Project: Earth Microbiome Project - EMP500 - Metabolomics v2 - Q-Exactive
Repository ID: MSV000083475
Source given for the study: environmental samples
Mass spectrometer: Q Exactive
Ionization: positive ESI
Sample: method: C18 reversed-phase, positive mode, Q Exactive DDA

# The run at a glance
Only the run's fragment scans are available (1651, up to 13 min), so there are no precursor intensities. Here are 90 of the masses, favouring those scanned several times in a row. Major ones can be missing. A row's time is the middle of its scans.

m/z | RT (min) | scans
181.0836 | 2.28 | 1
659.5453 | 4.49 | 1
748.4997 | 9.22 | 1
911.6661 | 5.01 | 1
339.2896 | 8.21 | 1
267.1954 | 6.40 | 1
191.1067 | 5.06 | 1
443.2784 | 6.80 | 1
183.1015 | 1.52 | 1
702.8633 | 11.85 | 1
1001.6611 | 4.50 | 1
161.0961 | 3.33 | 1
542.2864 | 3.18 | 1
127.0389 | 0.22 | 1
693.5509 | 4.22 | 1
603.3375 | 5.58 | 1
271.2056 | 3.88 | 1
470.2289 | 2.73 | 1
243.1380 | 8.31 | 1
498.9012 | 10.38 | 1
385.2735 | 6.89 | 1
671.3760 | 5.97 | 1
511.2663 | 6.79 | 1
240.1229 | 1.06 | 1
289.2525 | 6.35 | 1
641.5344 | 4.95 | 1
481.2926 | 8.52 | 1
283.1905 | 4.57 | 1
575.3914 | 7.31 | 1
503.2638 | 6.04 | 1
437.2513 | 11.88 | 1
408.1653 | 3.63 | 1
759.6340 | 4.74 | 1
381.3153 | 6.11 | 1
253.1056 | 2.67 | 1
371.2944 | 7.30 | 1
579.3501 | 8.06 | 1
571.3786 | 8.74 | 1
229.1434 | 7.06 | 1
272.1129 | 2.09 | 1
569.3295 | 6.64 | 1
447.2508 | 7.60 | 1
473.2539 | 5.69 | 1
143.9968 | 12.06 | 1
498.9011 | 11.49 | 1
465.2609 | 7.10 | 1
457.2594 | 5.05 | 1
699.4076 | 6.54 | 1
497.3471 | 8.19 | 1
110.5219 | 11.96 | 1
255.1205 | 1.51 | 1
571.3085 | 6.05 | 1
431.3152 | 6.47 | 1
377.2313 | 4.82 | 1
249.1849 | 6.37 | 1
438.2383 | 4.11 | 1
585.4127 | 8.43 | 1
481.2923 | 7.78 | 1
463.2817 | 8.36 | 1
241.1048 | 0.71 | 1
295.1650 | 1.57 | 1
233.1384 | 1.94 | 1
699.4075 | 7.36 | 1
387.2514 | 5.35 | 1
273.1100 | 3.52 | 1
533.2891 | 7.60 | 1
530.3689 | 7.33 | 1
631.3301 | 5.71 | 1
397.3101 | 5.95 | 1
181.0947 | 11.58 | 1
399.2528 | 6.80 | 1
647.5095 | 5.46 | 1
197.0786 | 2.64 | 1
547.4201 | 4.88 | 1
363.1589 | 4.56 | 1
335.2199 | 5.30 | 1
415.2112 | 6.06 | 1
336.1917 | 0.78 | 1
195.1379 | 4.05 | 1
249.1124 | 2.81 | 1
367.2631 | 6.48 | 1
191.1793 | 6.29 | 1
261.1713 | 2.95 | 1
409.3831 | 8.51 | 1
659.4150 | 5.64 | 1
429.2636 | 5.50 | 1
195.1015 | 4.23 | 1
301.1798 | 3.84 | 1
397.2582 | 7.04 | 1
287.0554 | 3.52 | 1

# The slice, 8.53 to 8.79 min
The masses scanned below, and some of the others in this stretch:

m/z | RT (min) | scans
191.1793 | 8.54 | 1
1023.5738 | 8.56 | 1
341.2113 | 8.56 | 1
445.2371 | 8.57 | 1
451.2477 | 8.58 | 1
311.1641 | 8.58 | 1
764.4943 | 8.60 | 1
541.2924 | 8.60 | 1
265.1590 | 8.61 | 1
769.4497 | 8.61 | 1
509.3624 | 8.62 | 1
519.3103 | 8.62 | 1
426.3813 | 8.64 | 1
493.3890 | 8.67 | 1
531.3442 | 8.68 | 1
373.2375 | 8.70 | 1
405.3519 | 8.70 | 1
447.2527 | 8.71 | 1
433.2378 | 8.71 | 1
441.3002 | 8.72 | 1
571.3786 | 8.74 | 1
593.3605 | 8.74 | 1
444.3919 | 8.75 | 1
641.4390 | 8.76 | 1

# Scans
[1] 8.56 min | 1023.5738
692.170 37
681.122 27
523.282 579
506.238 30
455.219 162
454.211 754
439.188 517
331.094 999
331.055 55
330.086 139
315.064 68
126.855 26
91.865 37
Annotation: Ion C66H80NaO8+, likely [2M+Na]+ of C33H40O4; structure open. This ion alone may not settle the call.
Fragment ions: 315.064 = C18H12NaO4+; 330.086 = C19H15NaO4+•; 331.094 = C19H16NaO4+; 439.188 = C27H28NaO4+; 454.211 = C28H31NaO4+•; 455.219 = C28H32NaO4+

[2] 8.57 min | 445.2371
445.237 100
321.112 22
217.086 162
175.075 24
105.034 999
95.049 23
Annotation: Best ion formula, uncertain: C29H33O4+.
Fragment ions: 105.034 = C7H5O+; 217.086 = C13H13O3+; 445.237 = C29H33O4+ (precursor)

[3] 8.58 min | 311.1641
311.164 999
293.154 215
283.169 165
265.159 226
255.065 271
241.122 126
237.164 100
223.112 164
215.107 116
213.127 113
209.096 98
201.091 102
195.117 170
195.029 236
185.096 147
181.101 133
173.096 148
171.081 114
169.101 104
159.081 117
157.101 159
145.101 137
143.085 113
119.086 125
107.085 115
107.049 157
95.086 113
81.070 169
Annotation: Composition C20H23O3+; not identified further.
Fragment ions: 81.070 = C6H9+; 95.086 = C7H11+; 107.049 = C7H7O+; 107.085 = C8H11+; 119.086 = C9H11+; 143.085 = C11H11+; 157.101 = C12H13+; 159.081 = C11H11O+; 169.101 = C13H13+; 171.081 = C12H11O+; 173.096 = C12H13O+; 181.101 = C14H13+; 185.096 = C13H13O+; 195.117 = C15H15+; 201.091 = C13H13O2+; 209.096 = C15H13O+; 213.127 = C15H17O+ (loss of C5H6O2); 215.107 = C14H15O2+ (loss of C6H8O); 223.112 = C16H15O+ (loss of C4H8O2); 237.164 = C18H21+ (loss of C2H2O3); 241.122 = C16H17O2+ (loss of C4H6O); 265.159 = C19H21O+ (loss of CH2O2); 283.169 = C19H23O2+ (loss of CO); 293.154 = C20H21O2+ (loss of H2O); 311.164 = C20H23O3+ (precursor)

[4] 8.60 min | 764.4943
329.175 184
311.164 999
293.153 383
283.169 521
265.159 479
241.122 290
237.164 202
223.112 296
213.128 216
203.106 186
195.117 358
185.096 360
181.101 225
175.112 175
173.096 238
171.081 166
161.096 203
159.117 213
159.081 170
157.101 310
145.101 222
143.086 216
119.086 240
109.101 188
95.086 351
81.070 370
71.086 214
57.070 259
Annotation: Ion C42H70NO11+, likely [M+NH4]+ of C42H66O11; structure open.
Fragment ions: 57.070 = C4H9+; 71.086 = C5H11+; 81.070 = C6H9+; 95.086 = C7H11+; 109.101 = C8H13+; 119.086 = C9H11+; 143.086 = C11H11+; 157.101 = C12H13+; 159.081 = C11H11O+; 161.096 = C11H13O+; 171.081 = C12H11O+; 173.096 = C12H13O+; 175.112 = C12H15O+; 181.101 = C14H13+; 185.096 = C13H13O+; 195.117 = C15H15+; 203.106 = C13H15O2+; 213.128 = C15H17O+; 223.112 = C16H15O+; 237.164 = C18H21+; 241.122 = C16H17O2+; 265.159 = C19H21O+; 283.169 = C19H23O2+; 293.153 = C20H21O2+; 311.164 = C20H23O3+; 329.175 = C20H25O4+

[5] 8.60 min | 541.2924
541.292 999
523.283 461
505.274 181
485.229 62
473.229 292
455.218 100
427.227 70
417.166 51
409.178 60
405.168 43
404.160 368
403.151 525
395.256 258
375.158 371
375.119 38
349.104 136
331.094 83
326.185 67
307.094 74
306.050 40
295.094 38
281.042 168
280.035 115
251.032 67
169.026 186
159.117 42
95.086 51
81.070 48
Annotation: Ion C33H42NaO5+, likely [M+Na]+ of C33H42O5; structure open.
Fragment ions: 81.070 = C6H9+; 95.086 = C7H11+; 169.026 = C9H6NaO2+; 251.032 = C13H8NaO4+; 280.035 = C14H9NaO5+•; 281.042 = C14H10NaO5+; 295.094 = C16H16NaO4+; 307.094 = C17H16NaO4+; 326.185 = C19H27NaO3+•; 331.094 = C19H16NaO4+; 349.104 = C19H18NaO5+; 375.119 = C21H20NaO5+; 375.158 = C24H23O4+; 395.256 = C24H36NaO3+; 403.151 = C23H24NaO5+; 404.160 = C23H25NaO5+•; 409.178 = C26H26NaO3+; 417.166 = C24H26NaO5+; 427.227 = C29H31O3+; 455.218 = C28H32NaO4+ (loss of C5H10O); 473.229 = C28H34NaO5+ (loss of C5H8); 485.229 = C29H34NaO5+ (loss of C4H8); 523.283 = C33H40NaO4+ (loss of H2O); 541.292 = C33H42NaO5+ (precursor)

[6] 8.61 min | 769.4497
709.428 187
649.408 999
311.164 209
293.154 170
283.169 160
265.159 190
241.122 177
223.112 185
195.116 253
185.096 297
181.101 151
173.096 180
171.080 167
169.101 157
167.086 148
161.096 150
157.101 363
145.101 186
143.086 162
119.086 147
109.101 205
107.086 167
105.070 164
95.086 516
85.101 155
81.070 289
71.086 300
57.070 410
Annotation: Appears at about the same time as scan 4, and the two masses fit one molecule, C42H66O11, as [M+NH4]+ there and [M+Na]+ here. So this ion is probably C42H66NaO11+.
Fragment ions: 57.070 = C4H9+; 71.086 = C5H11+; 81.070 = C6H9+; 85.101 = C6H13+; 95.086 = C7H11+; 105.070 = C8H9+; 107.086 = C8H11+; 109.101 = C8H13+; 119.086 = C9H11+; 143.086 = C11H11+; 157.101 = C12H13+; 161.096 = C11H13O+; 167.086 = C13H11+; 169.101 = C13H13+; 171.080 = C12H11O+; 173.096 = C12H13O+; 181.101 = C14H13+; 185.096 = C13H13O+; 195.116 = C15H15+; 223.112 = C16H15O+; 241.122 = C16H17O2+; 265.159 = C19H21O+; 283.169 = C19H23O2+; 293.154 = C20H21O2+; 311.164 = C20H23O3+; 649.408 = C38H58NaO7+; 709.428 = C40H62NaO9+ (loss of C2H4O2)

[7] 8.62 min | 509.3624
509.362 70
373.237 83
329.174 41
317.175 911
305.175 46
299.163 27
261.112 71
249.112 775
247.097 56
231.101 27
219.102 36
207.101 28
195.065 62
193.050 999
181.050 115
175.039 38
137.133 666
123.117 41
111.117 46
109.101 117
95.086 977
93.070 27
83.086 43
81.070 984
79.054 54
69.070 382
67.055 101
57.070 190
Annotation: Best ion formula, uncertain: C33H49O4+.
Fragment ions: 57.070 = C4H9+; 67.055 = C5H7+; 69.070 = C5H9+; 79.054 = C6H7+; 81.070 = C6H9+; 83.086 = C6H11+; 95.086 = C7H11+; 109.101 = C8H13+; 111.117 = C8H15+; 123.117 = C9H15+; 137.133 = C10H17+; 181.050 = C9H9O4+; 193.050 = C10H9O4+; 195.065 = C10H11O4+; 247.097 = C14H15O4+; 249.112 = C14H17O4+; 261.112 = C15H17O4+; 305.175 = C18H25O4+; 317.175 = C19H25O4+; 329.174 = C20H25O4+; 373.237 = C23H33O4+; 509.362 = C33H49O4+ (precursor)

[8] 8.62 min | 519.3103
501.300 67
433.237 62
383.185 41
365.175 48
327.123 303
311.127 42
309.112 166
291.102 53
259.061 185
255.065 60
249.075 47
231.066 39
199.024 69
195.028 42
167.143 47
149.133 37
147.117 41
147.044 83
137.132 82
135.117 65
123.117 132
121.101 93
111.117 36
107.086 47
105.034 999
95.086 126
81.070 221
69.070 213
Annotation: Appears at about the same time as scan 5, and together they fit one molecule, C33H42O5, as [M+Na]+ there and [M+H]+ here. The ion is then C33H43O5+.
Fragment ions: 69.070 = C5H9+; 81.070 = C6H9+; 95.086 = C7H11+; 105.034 = C7H5O+; 107.086 = C8H11+; 123.117 = C9H15+; 137.132 = C10H17+; 147.044 = C9H7O2+; 147.117 = C11H15+; 167.143 = C11H19O+; 195.028 = C9H7O5+; 249.075 = C13H13O5+; 255.065 = C15H11O4+; 259.061 = C14H11O5+; 291.102 = C19H15O3+; 309.112 = C19H17O4+; 311.127 = C19H19O4+; 327.123 = C19H19O5+; 365.175 = C23H25O4+; 383.185 = C23H27O5+; 433.237 = C28H33O4+ (loss of C5H10O); 501.300 = C33H41O4+ (loss of H2O)

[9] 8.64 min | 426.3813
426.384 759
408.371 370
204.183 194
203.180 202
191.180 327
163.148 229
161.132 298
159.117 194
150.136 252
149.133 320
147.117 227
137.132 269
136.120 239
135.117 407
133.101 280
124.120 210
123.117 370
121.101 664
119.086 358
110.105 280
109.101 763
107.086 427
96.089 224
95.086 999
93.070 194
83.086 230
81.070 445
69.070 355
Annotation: Precursor loses H2O to 408.371. Low-mass fragments fit 163.148 C12H19+, 149.133 C11H17+, 147.117 C11H15+, 137.132 C10H17+, 123.117 C9H15+, 119.086 C9H11+, 109.101 C8H13+, 107.086 C8H11+, 95.086 C7H11+, 93.070 C7H9+, 83.086 C6H11+, 81.070 C6H9+, 69.070 C5H9+. No confident formula. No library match.

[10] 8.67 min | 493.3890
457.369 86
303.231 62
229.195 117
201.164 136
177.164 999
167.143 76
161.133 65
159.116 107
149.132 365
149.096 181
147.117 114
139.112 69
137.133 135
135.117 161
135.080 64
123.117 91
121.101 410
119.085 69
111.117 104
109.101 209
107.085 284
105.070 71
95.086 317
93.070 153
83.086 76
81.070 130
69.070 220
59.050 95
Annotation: Composition C30H53O5+; not identified further.
Fragment ions: 59.050 = C3H7O+; 69.070 = C5H9+; 81.070 = C6H9+; 83.086 = C6H11+; 93.070 = C7H9+; 95.086 = C7H11+; 105.070 = C8H9+; 107.085 = C8H11+; 109.101 = C8H13+; 111.117 = C8H15+; 119.085 = C9H11+; 123.117 = C9H15+; 135.080 = C9H11O+; 137.133 = C10H17+; 139.112 = C9H15O+; 147.117 = C11H15+; 149.096 = C10H13O+; 149.132 = C11H17+; 161.133 = C12H17+; 167.143 = C11H19O+; 177.164 = C13H21+; 201.164 = C15H21+; 229.195 = C17H25+; 303.231 = C20H31O2+; 457.369 = C30H49O3+ (loss of 2 H2O)

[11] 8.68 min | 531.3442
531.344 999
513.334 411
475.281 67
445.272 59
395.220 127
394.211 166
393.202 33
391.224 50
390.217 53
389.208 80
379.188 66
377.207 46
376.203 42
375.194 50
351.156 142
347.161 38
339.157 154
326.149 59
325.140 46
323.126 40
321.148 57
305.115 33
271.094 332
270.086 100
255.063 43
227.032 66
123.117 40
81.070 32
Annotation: Ion C30H52KO5+, likely [M+K]+ of C30H52O5; structure open. This ion alone may not settle the call.
Fragment ions: 81.070 = C6H9+; 123.117 = C9H15+; 227.032 = C8H12KO5+; 255.063 = C10H16KO5+; 271.094 = C11H20KO5+; 305.115 = C15H22KO4+; 323.126 = C15H24KO5+; 339.157 = C16H28KO5+; 347.161 = C18H28KO4+; 351.156 = C17H28KO5+; 375.194 = C20H32KO4+; 379.188 = C19H32KO5+; 389.208 = C21H34KO4+; 390.217 = C21H35KO4+•; 391.224 = C21H36KO4+; 395.220 = C20H36KO5+; 445.272 = C25H42KO4+ (loss of C5H10O); 475.281 = C26H44KO5+ (loss of C4H8); 513.334 = C30H50KO4+ (loss of H2O); 531.344 = C30H52KO5+ (precursor)

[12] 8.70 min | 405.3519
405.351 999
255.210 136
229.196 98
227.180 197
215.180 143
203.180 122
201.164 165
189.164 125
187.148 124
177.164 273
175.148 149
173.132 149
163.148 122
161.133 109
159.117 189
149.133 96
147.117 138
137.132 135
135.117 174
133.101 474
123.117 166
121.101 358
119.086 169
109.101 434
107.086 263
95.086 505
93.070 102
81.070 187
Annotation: Best ion formula, uncertain: C30H45+.
Fragment ions: 81.070 = C6H9+; 93.070 = C7H9+; 95.086 = C7H11+; 107.086 = C8H11+; 109.101 = C8H13+; 119.086 = C9H11+; 123.117 = C9H15+; 137.132 = C10H17+; 147.117 = C11H15+; 149.133 = C11H17+; 161.133 = C12H17+; 163.148 = C12H19+; 173.132 = C13H17+; 175.148 = C13H19+; 177.164 = C13H21+; 187.148 = C14H19+; 189.164 = C14H21+; 201.164 = C15H21+; 203.180 = C15H23+; 215.180 = C16H23+; 227.180 = C17H23+; 229.196 = C17H25+; 255.210 = C19H27+; 405.351 = C30H45+ (precursor)

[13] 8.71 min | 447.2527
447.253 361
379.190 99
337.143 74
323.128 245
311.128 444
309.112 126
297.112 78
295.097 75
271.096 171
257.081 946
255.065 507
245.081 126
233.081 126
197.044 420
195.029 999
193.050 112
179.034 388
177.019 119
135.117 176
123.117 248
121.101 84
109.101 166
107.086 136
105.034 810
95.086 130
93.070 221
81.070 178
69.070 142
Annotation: Low-mass fragments fit 123.117 C9H15+, 109.101 C8H13+, 107.086 C8H11+, 95.086 C7H11+, 93.070 C7H9+, 81.070 C6H9+, 69.070 C5H9+. Ranked ion formulas (unconfirmed): C21H39N2O6S+, score 0.25. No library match.

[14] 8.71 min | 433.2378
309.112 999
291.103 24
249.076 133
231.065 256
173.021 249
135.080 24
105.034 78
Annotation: Ion C28H33O4+, likely [M+H]+ of C28H32O4; structure open.
Fragment ions: 105.034 = C7H5O+; 231.065 = C13H11O4+; 309.112 = C19H17O4+
Candidates for C28H32O4 [M+H]+, with the chance of each: C=C(C)C(CC=C(C)C)Cc1c(O)c2c(c(C(=O)c3ccccc3)c1O)OC(C)(C)C=C2 (in silico): 0.04; CC(C)=CCCC(C)=CCc1c(O)c2c(c(C(=O)c3ccccc3)c1O)OC(C)(C)C=C2 (in silico): 0.04; CC(C)=CCCC(C)=CCc1c(O)c(C(=O)c2ccccc2)c(O)c2c1OC(C)(C)C=C2 (in silico): 0.03; something else: 0.89

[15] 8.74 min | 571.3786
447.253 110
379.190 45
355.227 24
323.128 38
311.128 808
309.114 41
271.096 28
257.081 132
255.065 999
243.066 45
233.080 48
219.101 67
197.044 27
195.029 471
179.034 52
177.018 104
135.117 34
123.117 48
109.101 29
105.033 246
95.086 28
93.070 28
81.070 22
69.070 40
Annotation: Composition C38H51O4+; not identified further.
Fragment ions: 69.070 = C5H9+; 105.033 = C7H5O+; 123.117 = C9H15+; 177.018 = C9H5O4+; 179.034 = C9H7O4+; 219.101 = C13H15O3+; 233.080 = C13H13O4+; 255.065 = C15H11O4+; 257.081 = C15H13O4+; 311.128 = C19H19O4+; 379.190 = C24H27O4+; 447.253 = C29H35O4+

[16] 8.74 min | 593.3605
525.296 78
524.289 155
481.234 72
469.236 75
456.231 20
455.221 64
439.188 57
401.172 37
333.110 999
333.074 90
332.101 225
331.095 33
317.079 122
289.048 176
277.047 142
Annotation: Ion C38H50NaO4+, likely [M+Na]+ of C38H50O4; structure open.
Fragment ions: 277.047 = C15H10NaO4+; 289.048 = C16H10NaO4+; 317.079 = C18H14NaO4+; 332.101 = C19H17NaO4+•; 333.110 = C19H18NaO4+; 439.188 = C27H28NaO4+; 481.234 = C30H34NaO4+; 524.289 = C33H41NaO4+•
Candidates for C38H50O4 [M+Na]+, with the chance of each: 13,14-didehydoxyisogarcinol, CC(C)=CCC1CC23CC(CC=C(C)C)C(C)(C)C(CC=C(C)C)(C(=O)C(C(=O)c4ccccc4)=C2OC1(C)C)C3=O: 0.06; CC(C)=CCCC1(C)C(CC=C(C)C)CC2(CC=C(C)C)C(=O)C(CC=C(C)C)=C(O)C1(C(=O)c1ccccc1)C2=O (in silico): 0.06; CC(C)=CCCC1(C)C(CC=C(C)C)CC2(CC=C(C)C)C(=O)C1(CC=C(C)C)C(=O)C(C(=O)c1ccccc1)=C2O: 0.06; something else: 0.82

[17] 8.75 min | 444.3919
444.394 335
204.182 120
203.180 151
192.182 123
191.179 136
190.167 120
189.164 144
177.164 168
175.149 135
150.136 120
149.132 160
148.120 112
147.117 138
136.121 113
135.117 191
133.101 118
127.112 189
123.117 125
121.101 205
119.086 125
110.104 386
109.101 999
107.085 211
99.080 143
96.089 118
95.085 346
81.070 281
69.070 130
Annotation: Low-mass fragments fit 149.132 C11H17+, 147.117 C11H15+, 127.112 C8H15O+, 123.117 C9H15+, 119.086 C9H11+, 109.101 C8H13+, 107.085 C8H11+, 99.080 C6H11O+, 95.085 C7H11+, 81.070 C6H9+. No confident formula. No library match.

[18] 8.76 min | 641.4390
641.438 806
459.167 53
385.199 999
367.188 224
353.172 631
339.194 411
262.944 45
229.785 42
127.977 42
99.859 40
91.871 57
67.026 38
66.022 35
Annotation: Best ion formula, uncertain: C37H62NaO7+.
Fragment ions: 339.194 = C20H28NaO3+; 353.172 = C20H26NaO4+; 367.188 = C21H28NaO4+; 385.199 = C21H30NaO5+; 641.438 = C37H62NaO7+ (precursor)

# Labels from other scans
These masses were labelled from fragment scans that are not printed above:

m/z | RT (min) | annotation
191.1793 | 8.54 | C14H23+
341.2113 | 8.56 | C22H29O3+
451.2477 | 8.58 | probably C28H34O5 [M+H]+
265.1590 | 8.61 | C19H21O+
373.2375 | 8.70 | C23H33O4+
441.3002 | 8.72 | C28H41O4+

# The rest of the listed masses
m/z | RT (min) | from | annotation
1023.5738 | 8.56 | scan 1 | probably C33H40O4 [2M+Na]+
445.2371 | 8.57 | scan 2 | tentatively C29H33O4+
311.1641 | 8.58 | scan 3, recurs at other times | C20H23O3+ (perhaps background, or a peak's tail)
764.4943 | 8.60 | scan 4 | probably C42H66O11 [M+NH4]+
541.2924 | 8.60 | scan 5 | probably C33H42O5 [M+Na]+
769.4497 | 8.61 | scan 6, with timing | probably [M+Na]+ of the molecule that gives 764.4943 (C42H66O11)
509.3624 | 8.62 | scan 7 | tentatively C33H49O4+
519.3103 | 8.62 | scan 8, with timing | probably [M+H]+ of the molecule that gives 541.2924 (C33H42O5)
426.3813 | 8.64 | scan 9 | no label
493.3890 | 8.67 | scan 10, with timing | probably [M+H]+ of the molecule that gives 531.3442 (C30H52O5)
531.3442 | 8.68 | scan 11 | probably C30H52O5 [M+K]+
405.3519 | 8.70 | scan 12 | tentatively C30H45+
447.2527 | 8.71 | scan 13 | no label
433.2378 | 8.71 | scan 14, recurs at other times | probably C28H32O4 [M+H]+ (perhaps background, or a peak's tail)
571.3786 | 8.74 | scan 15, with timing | probably [M+H]+ of the molecule that gives 593.3605 (C38H50O4)
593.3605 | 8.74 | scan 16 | probably C38H50O4 [M+Na]+
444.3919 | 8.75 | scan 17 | no label
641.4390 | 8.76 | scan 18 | tentatively C37H62NaO7+

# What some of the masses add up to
- At 8.60 min, 2 masses probably come from one molecule, C42H66O11: 764.4943 [M+NH4]+ and 769.4497 [M+Na]+.
- At 8.60 min, 2 masses probably come from one molecule, C33H42O5: 541.2924 [M+Na]+ and 519.3103 [M+H]+.
- At 8.68 min, 2 masses probably come from one molecule, C30H52O5: 531.3442 [M+K]+ and 493.3890 [M+H]+.
- At 8.74 min, 2 masses probably come from one molecule, C38H50O4: 593.3605 [M+Na]+ and 571.3786 [M+H]+.